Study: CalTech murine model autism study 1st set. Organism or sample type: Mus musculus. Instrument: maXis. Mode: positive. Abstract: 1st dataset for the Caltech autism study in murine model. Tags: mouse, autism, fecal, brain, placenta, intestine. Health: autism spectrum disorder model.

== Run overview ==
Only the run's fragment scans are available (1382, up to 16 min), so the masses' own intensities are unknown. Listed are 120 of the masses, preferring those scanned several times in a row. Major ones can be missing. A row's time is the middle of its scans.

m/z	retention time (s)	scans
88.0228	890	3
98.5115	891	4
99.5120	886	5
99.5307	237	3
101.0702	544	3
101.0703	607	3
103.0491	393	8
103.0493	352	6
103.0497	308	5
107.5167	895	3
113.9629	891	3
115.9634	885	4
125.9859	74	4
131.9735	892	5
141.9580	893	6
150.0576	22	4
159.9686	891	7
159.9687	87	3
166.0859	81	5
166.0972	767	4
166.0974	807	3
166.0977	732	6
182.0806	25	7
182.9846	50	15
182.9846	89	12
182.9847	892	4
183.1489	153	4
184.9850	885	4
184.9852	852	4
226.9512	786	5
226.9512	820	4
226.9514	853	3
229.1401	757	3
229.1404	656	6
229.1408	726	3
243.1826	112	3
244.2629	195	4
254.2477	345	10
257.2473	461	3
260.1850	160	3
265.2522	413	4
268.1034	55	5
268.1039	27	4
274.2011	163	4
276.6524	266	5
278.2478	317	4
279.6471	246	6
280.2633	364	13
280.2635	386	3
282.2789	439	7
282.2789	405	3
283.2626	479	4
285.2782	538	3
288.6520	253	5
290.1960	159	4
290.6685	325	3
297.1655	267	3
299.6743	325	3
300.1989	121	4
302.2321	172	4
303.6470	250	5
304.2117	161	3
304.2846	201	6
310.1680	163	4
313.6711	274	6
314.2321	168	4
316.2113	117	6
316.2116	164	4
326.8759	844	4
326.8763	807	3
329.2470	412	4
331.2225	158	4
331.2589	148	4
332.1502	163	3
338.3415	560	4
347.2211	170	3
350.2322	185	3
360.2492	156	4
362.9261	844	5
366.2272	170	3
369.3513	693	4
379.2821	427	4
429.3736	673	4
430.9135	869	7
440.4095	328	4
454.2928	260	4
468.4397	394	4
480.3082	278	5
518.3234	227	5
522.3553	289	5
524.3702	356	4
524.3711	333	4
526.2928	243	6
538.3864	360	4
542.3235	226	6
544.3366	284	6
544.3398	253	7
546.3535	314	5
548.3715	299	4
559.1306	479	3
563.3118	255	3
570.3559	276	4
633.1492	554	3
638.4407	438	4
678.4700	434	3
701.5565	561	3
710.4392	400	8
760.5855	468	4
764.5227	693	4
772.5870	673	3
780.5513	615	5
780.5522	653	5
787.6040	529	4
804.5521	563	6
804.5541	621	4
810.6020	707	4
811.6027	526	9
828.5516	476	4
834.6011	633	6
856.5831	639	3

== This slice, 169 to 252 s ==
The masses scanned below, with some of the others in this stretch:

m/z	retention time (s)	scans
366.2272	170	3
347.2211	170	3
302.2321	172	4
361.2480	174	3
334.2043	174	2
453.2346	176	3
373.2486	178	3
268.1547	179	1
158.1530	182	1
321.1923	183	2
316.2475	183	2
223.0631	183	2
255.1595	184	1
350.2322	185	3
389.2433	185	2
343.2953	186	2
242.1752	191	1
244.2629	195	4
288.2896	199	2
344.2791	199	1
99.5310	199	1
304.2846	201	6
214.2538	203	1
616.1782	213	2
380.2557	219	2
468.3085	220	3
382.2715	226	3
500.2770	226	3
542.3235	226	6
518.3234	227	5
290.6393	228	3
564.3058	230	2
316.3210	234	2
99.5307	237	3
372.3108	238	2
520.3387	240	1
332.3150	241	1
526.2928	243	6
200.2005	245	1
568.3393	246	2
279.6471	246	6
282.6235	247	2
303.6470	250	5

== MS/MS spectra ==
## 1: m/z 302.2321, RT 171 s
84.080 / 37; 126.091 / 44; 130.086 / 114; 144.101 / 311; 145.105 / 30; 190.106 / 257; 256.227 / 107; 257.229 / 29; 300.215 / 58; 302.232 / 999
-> Ion formula C16H32NO4+; adduct and structure open. Likely class: Carboxylic acids and derivatives.
Fragment ions:
84.080 C5H10N+
126.091 C7H12NO+
130.086 C6H12NO2+
144.101 C7H14NO2+
190.106 C8H16NO4+
256.227 C15H30NO2+
302.232 C16H32NO4+ precursor

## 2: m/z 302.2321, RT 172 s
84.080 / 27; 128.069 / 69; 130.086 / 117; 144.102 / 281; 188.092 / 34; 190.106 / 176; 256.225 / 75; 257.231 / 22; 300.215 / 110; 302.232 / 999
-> Ion formula C16H32NO4+; adduct and structure open. Likely class: Carboxylic acids and derivatives.
Fragment ions:
84.080 C5H10N+
128.069 C6H10NO2+
130.086 C6H12NO2+
144.102 C7H14NO2+
188.092 C8H14NO4+
190.106 C8H16NO4+
256.225 C15H30NO2+
302.232 C16H32NO4+ precursor

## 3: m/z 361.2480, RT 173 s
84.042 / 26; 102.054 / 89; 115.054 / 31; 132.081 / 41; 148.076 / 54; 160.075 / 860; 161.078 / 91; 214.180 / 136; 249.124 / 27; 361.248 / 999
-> Ion C21H33N2O3+, likely [M+H]+ of C21H32N2O3; structure open. Likely class: Indoles and derivatives.
Candidates for C21H32N2O3 [M+H]+, with the chance of each:
CCCCCCCCOC(=O)CCNCCc1c[nH]c2ccc(O)cc12 (in silico) (0.09)
CCCCC(CC)COC(=O)CCNCCc1c[nH]c2ccc(O)cc12 (in silico) (0.08)
something else (0.83)
Fragment ions:
102.054 C4H8NO2+
132.081 C9H10N+
148.076 C9H10NO+
160.075 C10H10NO+
214.180 C12H24NO2+
361.248 C21H33N2O3+ precursor

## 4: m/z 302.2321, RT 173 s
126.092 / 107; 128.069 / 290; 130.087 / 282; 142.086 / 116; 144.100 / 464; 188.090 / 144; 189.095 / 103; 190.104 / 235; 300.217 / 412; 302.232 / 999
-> Ion formula C16H32NO4+; adduct and structure open. Likely class: Carboxylic acids and derivatives.
Fragment ions:
126.092 C7H12NO+
128.069 C6H10NO2+
142.086 C7H12NO2+
144.100 C7H14NO2+
188.090 C8H14NO4+
302.232 C16H32NO4+ precursor

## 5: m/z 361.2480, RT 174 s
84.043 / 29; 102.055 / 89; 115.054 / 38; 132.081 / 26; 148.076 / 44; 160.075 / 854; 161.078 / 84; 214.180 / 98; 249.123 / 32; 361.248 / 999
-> Ion C21H33N2O3+, likely [M+H]+ of C21H32N2O3; structure open. Likely class: Indoles and derivatives.
Candidates for C21H32N2O3 [M+H]+, with the chance of each:
CCCCCCCCOC(=O)CCNCCc1c[nH]c2ccc(O)cc12 (in silico) (0.09)
CCCCC(CC)COC(=O)CCNCCc1c[nH]c2ccc(O)cc12 (in silico) (0.08)
something else (0.83)
Fragment ions:
102.055 C4H8NO2+
115.054 C9H7+
148.076 C9H10NO+
160.075 C10H10NO+
214.180 C12H24NO2+
361.248 C21H33N2O3+ precursor

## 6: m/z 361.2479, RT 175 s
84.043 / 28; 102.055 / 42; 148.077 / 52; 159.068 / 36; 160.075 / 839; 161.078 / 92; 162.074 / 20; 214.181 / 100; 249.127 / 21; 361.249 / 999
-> Ion C21H33N2O3+, likely [M+H]+ of C21H32N2O3; structure open. Likely class: Indoles and derivatives.
Candidates for C21H32N2O3 [M+H]+, with the chance of each:
CCCCCCCCOC(=O)CCNCCc1c[nH]c2ccc(O)cc12 (in silico) (0.09)
CCCCC(CC)COC(=O)CCNCCc1c[nH]c2ccc(O)cc12 (in silico) (0.08)
something else (0.83)
Fragment ions:
102.055 C4H8NO2+
160.075 C10H10NO+
214.181 C12H24NO2+
361.249 C21H33N2O3+ precursor

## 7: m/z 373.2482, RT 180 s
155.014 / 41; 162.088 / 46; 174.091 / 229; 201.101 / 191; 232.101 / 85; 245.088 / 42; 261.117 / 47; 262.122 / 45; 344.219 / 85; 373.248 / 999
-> Ion C22H33N2O3+, likely [M+H]+ of C22H32N2O3; structure open.

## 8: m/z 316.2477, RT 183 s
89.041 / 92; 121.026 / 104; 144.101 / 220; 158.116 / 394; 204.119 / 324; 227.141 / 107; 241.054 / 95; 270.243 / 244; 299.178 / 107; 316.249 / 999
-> Tentative composition C17H34NO4+.

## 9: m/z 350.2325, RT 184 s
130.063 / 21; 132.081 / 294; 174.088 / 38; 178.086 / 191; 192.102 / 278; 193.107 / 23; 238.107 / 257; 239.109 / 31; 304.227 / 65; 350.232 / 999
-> Ion C20H32NO4+, likely [M+H]+ of C20H31NO4; structure open. Likely class: Carboxylic acids and derivatives.
Candidates for C20H31NO4 [M+H]+, with the chance of each:
CCCCC(CC)COC(=O)CCNC(Cc1ccccc1)C(=O)O (in silico) (0.16)
something else (0.84)
Fragment ions:
132.081 C9H10N+
178.086 C10H12NO2+
192.102 C11H14NO2+
238.107 C12H16NO4+
304.227 C19H30NO2+
350.232 C20H32NO4+ precursor

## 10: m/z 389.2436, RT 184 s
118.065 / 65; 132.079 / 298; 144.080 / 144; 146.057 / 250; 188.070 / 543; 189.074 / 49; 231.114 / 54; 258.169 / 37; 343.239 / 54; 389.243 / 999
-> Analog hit: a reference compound | CC(C)C(NC(Cc1c[nH]c2ccccc12)C(=O)O)C(=O)O | [M+H]+ | delta +84.0939 | +C6H12. That gives C22H32N2O4 ([M+H]+). Treat the relationship as a lead only.
Fragment ions:
118.065 C8H8N+
132.079 C9H10N+
144.080 C10H10N+
188.070 C11H10NO2+
258.169 C13H24NO4+
343.239 C21H31N2O2+
389.243 C22H33N2O4+ precursor

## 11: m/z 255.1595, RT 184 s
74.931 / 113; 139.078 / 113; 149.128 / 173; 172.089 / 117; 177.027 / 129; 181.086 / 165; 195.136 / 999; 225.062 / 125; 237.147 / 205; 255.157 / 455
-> Tentative composition C14H23O4+.
Fragment ions:
172.089 C12H12O+•
181.086 C10H13O3+
195.136 C12H19O2+
237.147 C14H21O3+
255.157 C14H23O4+ precursor

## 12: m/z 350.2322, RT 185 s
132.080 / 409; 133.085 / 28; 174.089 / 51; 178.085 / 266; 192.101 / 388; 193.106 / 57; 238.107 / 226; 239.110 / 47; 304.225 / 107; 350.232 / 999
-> Ion C20H32NO4+, likely [M+H]+ of C20H31NO4; structure open. Likely class: Carboxylic acids and derivatives.
Candidates for C20H31NO4 [M+H]+, with the chance of each:
CCCCC(CC)COC(=O)CCNC(Cc1ccccc1)C(=O)O (in silico) (0.16)
something else (0.84)
Fragment ions:
132.080 C9H10N+
174.089 C11H12NO+
178.085 C10H12NO2+
192.101 C11H14NO2+
238.107 C12H16NO4+
304.225 C19H30NO2+
350.232 C20H32NO4+ precursor

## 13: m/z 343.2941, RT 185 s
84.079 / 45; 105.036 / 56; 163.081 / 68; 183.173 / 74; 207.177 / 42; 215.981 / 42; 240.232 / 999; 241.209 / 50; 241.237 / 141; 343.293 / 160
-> Ion formula C19H39N2O3+; adduct and structure open. Likely class: Carboxylic acids and derivatives. This scan alone may not settle the call.
Fragment ions:
183.173 C12H23O+
240.232 C15H30NO+
343.293 C19H39N2O3+ precursor

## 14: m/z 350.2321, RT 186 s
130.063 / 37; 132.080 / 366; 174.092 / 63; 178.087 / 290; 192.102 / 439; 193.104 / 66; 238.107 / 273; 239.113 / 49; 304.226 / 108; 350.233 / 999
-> Ion C20H32NO4+, likely [M+H]+ of C20H31NO4; structure open. Likely class: Carboxylic acids and derivatives.
Candidates for C20H31NO4 [M+H]+, with the chance of each:
CCCCC(CC)COC(=O)CCNC(Cc1ccccc1)C(=O)O (in silico) (0.16)
something else (0.84)
Fragment ions:
132.080 C9H10N+
174.092 C11H12NO+
178.087 C10H12NO2+
192.102 C11H14NO2+
238.107 C12H16NO4+
304.226 C19H30NO2+
350.233 C20H32NO4+ precursor

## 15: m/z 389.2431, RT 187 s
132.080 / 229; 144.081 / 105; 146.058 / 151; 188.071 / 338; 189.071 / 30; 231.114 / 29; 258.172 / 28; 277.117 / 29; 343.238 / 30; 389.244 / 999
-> Level 3: related to the [M+H]+ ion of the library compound, CCCCCCCCCNC(Cc1c[nH]c2ccccc12)C(=O)O, with +C2H2O2 (+58.0055 Da). Ion C22H33N2O4+, neutral C22H32N2O4. The link is tentative.
Fragment ions:
132.080 C9H10N+
144.081 C10H10N+
146.058 C9H8NO+
188.071 C11H10NO2+
343.238 C21H31N2O2+
389.244 C22H33N2O4+ precursor

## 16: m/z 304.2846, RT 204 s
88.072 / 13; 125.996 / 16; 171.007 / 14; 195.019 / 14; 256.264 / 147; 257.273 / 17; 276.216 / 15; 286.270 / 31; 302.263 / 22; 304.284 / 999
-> Ion C17H38NO3+, likely [M+H]+ of C17H37NO3; structure open.
Fragment ions:
256.264 C16H34NO+
304.284 C17H38NO3+ precursor

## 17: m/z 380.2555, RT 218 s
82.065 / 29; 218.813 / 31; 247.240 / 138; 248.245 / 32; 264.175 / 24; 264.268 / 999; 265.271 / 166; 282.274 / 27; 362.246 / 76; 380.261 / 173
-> Ion formula C18H39NO5P+; adduct and structure open.

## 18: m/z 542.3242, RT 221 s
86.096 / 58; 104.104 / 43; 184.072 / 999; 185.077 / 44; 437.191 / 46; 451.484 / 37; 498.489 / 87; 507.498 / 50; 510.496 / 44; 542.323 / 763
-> Ion C28H49NO7P+, likely [M+H]+ of C28H48NO7P; structure open. Likely class: Glycerophospholipids.
Fragment ions:
86.096 C5H12N+
184.072 C5H15NO4P+
542.323 C28H49NO7P+ precursor

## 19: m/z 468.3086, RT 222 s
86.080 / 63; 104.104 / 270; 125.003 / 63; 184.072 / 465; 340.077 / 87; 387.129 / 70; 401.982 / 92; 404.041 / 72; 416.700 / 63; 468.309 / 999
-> Ion formula C22H47NO7P+; adduct and structure open.

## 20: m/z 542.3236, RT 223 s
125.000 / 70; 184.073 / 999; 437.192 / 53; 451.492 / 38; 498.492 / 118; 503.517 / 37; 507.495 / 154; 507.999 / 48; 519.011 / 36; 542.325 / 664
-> Ion C28H49NO7P+, likely [M+H]+ of C28H48NO7P; structure open. Likely class: Glycerophospholipids.
Fragment ions:
125.000 C2H6O4P+
184.073 C5H15NO4P+
542.325 C28H49NO7P+ precursor

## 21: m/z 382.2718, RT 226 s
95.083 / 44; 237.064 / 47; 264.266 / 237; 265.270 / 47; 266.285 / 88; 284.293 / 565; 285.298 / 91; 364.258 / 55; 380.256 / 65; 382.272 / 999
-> Tentatively the lipid SPBP 18:0;O2 (C18H40NO5P, [M+H]+).
Fragment ions:
284.293 C18H38NO+
364.258 C18H39NO4P+
382.272 C18H41NO5P+ precursor

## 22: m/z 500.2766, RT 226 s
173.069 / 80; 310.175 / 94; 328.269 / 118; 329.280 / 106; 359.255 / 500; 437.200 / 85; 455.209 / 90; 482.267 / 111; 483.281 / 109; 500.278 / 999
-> [M+H]+ of LPE 20:5, C25H42NO7P (rule-based lipid annotation).
Fragment ions:
310.175 C13H29NO5P+
329.280 C23H37O+
359.255 C23H35O3+
482.267 C25H41NO6P+
500.278 C25H43NO7P+ precursor

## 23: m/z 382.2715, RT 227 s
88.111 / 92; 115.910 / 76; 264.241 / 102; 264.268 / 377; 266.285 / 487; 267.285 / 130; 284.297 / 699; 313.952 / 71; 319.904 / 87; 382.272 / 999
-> Ion formula C18H41NO5P+; adduct and structure open.

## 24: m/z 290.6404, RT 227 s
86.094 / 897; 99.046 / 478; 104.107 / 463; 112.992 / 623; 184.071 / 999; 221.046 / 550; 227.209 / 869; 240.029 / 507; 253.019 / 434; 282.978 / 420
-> No formula scored well. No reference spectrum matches.

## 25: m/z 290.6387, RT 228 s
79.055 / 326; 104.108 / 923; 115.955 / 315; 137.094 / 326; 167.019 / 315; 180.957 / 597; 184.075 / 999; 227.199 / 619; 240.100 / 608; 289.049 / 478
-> Small ions: 79.055 C6H7+. No formula scored well. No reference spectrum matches.

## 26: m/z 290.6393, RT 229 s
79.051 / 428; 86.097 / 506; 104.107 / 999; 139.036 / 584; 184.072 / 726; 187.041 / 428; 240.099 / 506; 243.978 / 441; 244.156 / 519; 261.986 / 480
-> Small ions: 86.097 C5H12N+. No formula scored well. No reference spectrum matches.

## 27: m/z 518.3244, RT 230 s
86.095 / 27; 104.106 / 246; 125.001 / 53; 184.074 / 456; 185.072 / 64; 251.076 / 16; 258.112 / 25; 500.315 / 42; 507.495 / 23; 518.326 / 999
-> Ion C26H49NO7P+, likely [M+H]+ of C26H48NO7P; structure open. Likely class: Glycerophospholipids.
Fragment ions:
86.095 C5H12N+
104.106 C5H14NO+
258.112 C15H16NO3+
500.315 C26H47NO6P+
518.326 C26H49NO7P+ precursor

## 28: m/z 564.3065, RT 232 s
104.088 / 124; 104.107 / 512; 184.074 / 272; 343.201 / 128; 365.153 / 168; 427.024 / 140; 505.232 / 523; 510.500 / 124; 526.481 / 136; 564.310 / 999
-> Comes out with scan 18, and together they fit one molecule, C28H48NO7P, as [M+H]+ there and [M+Na]+ here. From this scan alone: Losses from the precursor: C3H9N to 505.232. Small ions: 104.107 C5H14NO+. No formula scored well. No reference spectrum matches.

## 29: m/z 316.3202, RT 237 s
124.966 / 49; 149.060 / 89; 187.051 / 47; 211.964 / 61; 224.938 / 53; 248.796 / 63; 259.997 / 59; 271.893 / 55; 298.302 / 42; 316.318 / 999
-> Tentative composition C19H42NO2+.

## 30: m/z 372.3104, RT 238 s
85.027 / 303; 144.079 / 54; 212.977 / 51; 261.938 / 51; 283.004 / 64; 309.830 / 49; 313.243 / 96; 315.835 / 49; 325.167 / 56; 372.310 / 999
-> Tentative composition C21H42NO4+.

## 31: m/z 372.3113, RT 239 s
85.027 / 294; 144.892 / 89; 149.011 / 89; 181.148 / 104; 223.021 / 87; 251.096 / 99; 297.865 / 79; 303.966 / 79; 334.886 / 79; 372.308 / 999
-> Tentative composition C21H42NO4+.

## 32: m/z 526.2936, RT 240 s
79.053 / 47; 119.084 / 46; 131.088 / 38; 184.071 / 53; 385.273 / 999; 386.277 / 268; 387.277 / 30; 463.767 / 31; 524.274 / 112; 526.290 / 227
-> Ion formula C27H45NO7P+; adduct and structure open. Likely class: Glycerophospholipids. This scan alone may not settle the call.
Fragment ions:
79.053 C6H7+
119.084 C9H11+
385.273 C25H37O3+
526.290 C27H45NO7P+ precursor

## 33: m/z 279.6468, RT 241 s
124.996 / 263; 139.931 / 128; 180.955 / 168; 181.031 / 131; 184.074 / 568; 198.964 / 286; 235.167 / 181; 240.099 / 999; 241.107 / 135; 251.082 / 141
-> No formula scored well. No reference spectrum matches.

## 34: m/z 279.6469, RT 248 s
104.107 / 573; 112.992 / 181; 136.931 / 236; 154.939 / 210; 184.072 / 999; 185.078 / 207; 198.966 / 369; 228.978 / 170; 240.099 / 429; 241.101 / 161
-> No formula scored well. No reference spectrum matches.

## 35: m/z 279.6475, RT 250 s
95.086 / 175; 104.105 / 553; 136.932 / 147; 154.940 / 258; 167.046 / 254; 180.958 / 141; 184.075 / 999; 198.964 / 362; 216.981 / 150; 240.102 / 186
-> No formula scored well. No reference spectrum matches.

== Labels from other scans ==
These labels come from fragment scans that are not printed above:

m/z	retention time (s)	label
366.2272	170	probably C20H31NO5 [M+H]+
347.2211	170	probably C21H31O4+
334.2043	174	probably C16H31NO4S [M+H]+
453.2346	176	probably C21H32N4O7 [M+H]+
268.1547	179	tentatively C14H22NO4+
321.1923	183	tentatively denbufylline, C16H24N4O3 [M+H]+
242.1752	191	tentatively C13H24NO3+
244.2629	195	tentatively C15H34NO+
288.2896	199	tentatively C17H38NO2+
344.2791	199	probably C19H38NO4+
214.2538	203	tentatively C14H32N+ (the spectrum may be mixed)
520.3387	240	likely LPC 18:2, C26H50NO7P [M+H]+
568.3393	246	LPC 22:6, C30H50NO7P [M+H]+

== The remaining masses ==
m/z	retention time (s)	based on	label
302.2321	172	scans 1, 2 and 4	C16H32NO4+
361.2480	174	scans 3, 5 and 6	probably C21H32N2O3 [M+H]+
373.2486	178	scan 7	probably C22H32N2O3 [M+H]+
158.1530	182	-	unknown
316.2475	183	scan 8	tentatively C17H34NO4+
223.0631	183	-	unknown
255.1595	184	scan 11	tentatively C14H23O4+
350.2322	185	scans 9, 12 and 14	probably C20H31NO4 [M+H]+
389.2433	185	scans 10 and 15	probably C22H32N2O4 [M+H]+
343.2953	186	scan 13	probably C19H39N2O3+
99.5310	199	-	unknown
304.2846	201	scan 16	probably C17H37NO3 [M+H]+
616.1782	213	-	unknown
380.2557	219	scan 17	probably C18H39NO5P+
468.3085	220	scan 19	probably C22H47NO7P+
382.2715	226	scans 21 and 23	tentatively SPBP 18:0;O2, C18H40NO5P [M+H]+
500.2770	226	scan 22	LPE 20:5, C25H42NO7P [M+H]+
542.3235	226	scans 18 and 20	probably C28H48NO7P [M+H]+
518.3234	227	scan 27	probably C26H48NO7P [M+H]+
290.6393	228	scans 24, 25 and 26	unknown
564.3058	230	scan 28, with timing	probably [M+Na]+ of the molecule that gives 542.3235 (C28H48NO7P)
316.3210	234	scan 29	tentatively C19H42NO2+
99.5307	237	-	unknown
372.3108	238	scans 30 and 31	tentatively C21H42NO4+
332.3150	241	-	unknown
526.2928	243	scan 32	probably C27H45NO7P+
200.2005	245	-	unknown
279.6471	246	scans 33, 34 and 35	unknown
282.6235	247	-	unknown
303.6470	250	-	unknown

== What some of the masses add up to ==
- At 226 s, 2 masses probably come from one molecule, C28H48NO7P: 542.3235 [M+H]+ and 564.3058 [M+Na]+.